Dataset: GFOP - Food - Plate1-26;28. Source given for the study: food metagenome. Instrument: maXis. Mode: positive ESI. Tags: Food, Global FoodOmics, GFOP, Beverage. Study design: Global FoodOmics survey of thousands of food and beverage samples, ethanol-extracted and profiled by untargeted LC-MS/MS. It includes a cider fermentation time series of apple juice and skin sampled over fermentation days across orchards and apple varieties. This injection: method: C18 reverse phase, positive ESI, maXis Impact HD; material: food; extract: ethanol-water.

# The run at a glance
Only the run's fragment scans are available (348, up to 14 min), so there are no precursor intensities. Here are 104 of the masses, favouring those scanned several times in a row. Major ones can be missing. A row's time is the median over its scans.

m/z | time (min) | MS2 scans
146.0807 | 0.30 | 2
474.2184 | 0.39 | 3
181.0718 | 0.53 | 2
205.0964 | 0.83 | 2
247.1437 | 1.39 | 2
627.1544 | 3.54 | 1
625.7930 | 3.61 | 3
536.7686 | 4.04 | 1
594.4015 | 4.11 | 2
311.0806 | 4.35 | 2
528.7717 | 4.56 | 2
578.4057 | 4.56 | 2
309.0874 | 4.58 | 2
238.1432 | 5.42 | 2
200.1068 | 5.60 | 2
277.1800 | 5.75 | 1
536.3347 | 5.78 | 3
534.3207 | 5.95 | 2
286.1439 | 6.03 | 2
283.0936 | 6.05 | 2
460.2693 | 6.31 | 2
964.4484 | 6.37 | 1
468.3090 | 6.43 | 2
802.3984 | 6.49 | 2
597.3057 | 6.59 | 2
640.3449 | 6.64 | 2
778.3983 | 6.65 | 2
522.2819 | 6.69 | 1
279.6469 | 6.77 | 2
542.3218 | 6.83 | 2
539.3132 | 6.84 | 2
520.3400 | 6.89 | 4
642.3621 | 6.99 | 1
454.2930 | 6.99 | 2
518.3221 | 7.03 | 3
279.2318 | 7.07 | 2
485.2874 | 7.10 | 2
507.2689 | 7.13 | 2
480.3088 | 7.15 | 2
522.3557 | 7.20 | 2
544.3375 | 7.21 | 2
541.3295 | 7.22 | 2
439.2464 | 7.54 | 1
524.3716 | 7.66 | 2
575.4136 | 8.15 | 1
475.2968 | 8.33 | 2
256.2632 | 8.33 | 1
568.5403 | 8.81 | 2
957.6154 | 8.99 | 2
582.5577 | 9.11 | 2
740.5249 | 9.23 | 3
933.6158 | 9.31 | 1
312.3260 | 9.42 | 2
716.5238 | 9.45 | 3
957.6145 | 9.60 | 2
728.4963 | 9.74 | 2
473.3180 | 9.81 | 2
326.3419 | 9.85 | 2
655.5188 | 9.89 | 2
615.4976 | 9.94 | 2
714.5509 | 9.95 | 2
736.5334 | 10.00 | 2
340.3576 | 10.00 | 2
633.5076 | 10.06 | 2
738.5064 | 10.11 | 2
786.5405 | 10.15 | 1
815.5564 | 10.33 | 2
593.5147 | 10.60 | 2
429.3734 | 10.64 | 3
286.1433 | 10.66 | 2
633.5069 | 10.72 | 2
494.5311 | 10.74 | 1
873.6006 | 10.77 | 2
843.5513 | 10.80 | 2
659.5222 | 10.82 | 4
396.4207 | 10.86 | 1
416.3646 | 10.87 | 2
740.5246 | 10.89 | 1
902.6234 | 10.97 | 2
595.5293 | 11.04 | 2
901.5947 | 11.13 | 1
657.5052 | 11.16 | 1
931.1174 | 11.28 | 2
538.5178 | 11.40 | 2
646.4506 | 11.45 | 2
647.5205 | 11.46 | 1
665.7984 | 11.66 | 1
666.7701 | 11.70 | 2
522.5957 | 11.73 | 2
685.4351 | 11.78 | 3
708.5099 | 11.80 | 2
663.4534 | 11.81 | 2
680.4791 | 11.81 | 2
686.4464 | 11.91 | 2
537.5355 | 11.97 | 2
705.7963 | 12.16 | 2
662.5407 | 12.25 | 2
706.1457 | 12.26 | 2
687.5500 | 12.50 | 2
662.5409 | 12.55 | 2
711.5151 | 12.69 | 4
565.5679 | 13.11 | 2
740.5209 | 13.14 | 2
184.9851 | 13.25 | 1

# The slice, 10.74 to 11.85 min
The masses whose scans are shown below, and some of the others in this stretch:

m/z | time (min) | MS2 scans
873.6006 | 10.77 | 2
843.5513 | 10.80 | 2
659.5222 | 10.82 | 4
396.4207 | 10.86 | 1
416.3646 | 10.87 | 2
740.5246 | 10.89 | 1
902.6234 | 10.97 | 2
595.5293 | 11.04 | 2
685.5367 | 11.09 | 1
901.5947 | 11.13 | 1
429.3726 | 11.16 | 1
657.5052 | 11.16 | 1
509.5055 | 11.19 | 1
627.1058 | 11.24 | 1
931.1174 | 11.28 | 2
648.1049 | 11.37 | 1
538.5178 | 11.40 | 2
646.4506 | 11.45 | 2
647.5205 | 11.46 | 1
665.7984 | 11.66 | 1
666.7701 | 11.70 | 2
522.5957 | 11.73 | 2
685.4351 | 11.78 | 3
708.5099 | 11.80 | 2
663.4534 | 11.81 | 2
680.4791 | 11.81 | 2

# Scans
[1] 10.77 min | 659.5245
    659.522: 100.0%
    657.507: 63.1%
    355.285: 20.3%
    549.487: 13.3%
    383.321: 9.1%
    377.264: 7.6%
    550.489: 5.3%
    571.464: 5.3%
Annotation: Ion formula C39H72NaO6+; adduct and structure open. A better scan would help confirm this.

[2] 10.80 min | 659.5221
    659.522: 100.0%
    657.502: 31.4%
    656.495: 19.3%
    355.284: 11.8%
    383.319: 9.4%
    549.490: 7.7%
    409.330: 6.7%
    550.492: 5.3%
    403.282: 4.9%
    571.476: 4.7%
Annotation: Ion formula C39H72NaO6+; adduct and structure open. A better scan would help confirm this.

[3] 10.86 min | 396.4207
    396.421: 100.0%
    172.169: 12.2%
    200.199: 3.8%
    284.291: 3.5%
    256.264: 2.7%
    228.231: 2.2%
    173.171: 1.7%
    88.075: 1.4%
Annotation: Tentatively N-octyloctadecanamide, CCCCCCCCCCCCCCCCCC(=O)NCCCCCCCC or a related isomer (C26H53NO, [M+H]+). (p = 0.52). Class: Fatty Acyls.
Peaks:
  396.421: C26H54NO+ precursor
  228.231: C14H30NO+
  200.199: C12H26NO+
  172.169: C10H22NO+
  88.075: C4H10NO+
Ranked candidates for C26H53NO [M+H]+:
  N-octyloctadecanamide, CCCCCCCCCCCCCCCCCC(=O)NCCCCCCCC: 0.13
  N-hexadecyldecanamide, CCCCCCCCCCCCCCCCNC(=O)CCCCCCCCC: 0.12
  16-methyl-N-octylheptadecanamide, CCCCCCCCNC(=O)CCCCCCCCCCCCCCC(C)C: 0.07
  N,N-dioctyldecanamide, CCCCCCCCCC(=O)N(CCCCCCCC)CCCCCCCC: 0.04
  not listed: 0.64

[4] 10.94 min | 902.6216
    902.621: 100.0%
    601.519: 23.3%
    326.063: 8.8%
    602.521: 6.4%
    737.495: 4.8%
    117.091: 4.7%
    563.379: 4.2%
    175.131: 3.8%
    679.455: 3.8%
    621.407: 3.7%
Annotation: By mass alone: 117.091 C6H13O2+.

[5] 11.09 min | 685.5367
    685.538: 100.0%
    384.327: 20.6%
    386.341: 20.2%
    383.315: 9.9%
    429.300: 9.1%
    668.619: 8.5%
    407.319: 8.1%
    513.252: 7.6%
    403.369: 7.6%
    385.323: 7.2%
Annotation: Ion formula C41H74NaO6+; adduct and structure open. A better scan would help confirm this.

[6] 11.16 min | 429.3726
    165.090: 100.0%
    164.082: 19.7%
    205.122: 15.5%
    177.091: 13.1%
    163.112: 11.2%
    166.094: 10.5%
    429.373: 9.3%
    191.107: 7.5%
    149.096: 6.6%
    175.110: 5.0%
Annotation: C29H49O2+; most likely C29H48O2 as [M+H]+. No structure assigned. (p = 0.74).
Peaks:
  429.373: C29H49O2+ precursor
  205.122: C13H17O2+
  191.107: C12H15O2+
  177.091: C11H13O2+
  175.110: C12H15O+
  165.090: C10H13O2+
  164.082: C10H12O2+•
  163.112: C11H15O+
  149.096: C10H13O+

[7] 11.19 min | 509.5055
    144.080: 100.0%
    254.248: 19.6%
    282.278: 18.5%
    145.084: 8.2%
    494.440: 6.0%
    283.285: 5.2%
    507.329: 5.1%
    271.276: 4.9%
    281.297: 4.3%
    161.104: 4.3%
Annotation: Ion formula C32H65N2O2+; adduct and structure open. A better scan would help confirm this.

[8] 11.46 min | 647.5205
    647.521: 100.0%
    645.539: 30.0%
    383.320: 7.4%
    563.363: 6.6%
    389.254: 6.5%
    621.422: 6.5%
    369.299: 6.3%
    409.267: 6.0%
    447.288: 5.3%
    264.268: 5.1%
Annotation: Tentative composition C38H72NaO6+. A better scan would help confirm this.

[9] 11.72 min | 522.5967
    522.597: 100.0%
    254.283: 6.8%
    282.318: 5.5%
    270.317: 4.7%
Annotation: Ion formula C36H76N+; adduct and structure open.

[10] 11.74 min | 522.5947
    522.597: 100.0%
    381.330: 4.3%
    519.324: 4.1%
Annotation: Tentative composition C36H76N+. A better scan would help confirm this.

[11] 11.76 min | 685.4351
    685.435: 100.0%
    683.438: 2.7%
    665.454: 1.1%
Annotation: Tentative composition C42H63NaO4P+. This ion alone may not settle the call.

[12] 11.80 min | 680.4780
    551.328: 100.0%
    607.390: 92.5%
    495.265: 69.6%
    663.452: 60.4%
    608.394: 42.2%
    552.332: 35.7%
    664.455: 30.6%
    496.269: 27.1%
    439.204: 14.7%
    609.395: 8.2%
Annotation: Likely Tris(2,4-di-tert-butylphenyl)phosphate, CC(C)(C)c1ccc(OP(=O)(Oc2ccc(C(C)(C)C)cc2C(C)(C)C)Oc2ccc(C(C)(C)C)cc2C(C)(C)C)c(C(C)(C)C)c1 (C42H63O4P, [M+NH4]+). (p = 0.80). Class: Organic phosphoric acids and derivatives.
Peaks:
  664.455: C42H65O4P+•
  663.452: C42H64O4P+ (NH3 lost)
  607.390: C38H56O4P+ (C4H11N lost)
  551.328: C34H48O4P+
  495.265: C30H40O4P+
  439.204: C26H32O4P+
Ranked candidates for C42H63O4P [M+NH4]+:
  Tris(2,4-di-tert-butylphenyl)phosphate, CC(C)(C)c1ccc(OP(=O)(Oc2ccc(C(C)(C)C)cc2C(C)(C)C)Oc2ccc(C(C)(C)C)cc2C(C)(C)C)c(C(C)(C)C)c1: 0.80
  not listed: 0.20

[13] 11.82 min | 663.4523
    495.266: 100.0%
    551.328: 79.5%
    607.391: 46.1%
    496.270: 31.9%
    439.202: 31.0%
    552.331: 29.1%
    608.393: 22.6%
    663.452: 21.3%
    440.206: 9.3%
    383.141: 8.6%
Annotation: Elutes with scan 12, and together they fit one molecule, C42H63O4P, as [M+NH4]+ there and [M+H]+ here. Level 2: Tris(2,4-di-tert-butylphenyl)phosphate | C42H63O4P | [M+H]+ | CC(C)(C)c1ccc(OP(=O)(Oc2ccc(C(C)(C)C)cc2C(C)(C)C)Oc2ccc(C(C)(C)C)cc2C(C)(C)C)c(C(C)(C)C)c1.
Peaks:
  663.452: C42H64O4P+ precursor
  607.391: C38H56O4P+ (C4H8 lost)
  551.328: C34H48O4P+
  495.266: C30H40O4P+
  439.202: C26H32O4P+
  383.141: C22H24O4P+

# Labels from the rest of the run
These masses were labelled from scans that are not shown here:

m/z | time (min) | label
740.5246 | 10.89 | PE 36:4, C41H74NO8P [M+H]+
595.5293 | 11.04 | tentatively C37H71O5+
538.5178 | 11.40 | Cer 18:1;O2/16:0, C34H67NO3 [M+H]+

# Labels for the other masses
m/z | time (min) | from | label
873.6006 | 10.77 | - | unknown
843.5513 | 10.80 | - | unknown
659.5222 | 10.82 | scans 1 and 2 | probably C39H72NaO6+
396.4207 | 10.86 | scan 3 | tentatively N-octyloctadecanamide or an isomer, C26H53NO [M+H]+, usually a lab contaminant
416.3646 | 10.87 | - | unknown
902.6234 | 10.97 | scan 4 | unknown
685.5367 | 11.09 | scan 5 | probably C41H74NaO6+
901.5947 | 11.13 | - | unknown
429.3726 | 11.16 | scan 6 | probably C29H48O2 [M+H]+
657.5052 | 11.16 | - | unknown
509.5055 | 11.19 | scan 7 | probably C32H65N2O2+
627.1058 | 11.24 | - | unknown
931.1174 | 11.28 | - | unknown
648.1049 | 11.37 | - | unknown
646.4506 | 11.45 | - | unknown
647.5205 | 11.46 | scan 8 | tentatively C38H72NaO6+
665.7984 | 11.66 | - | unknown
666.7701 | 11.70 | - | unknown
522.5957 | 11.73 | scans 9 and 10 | probably C36H76N+
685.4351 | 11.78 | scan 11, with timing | probably [M+Na]+ of the molecule that gives 663.4534 (putatively Tris(2,4-di-tert-butylphenyl)phosphate), usually a lab contaminant
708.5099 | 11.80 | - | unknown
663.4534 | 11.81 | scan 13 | putatively Tris(2,4-di-tert-butylphenyl)phosphate, C42H63O4P [M+H]+, usually a lab contaminant
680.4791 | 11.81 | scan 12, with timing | probably [M+NH4]+ of the molecule that gives 663.4534 (putatively Tris(2,4-di-tert-butylphenyl)phosphate), usually a lab contaminant

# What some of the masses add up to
- At 11.81 min, 3 masses probably come from one molecule, putatively Tris(2,4-di-tert-butylphenyl)phosphate (C42H63O4P), usually a lab contaminant: 663.4534 [M+H]+, 685.4351 [M+Na]+ and 680.4791 [M+NH4]+.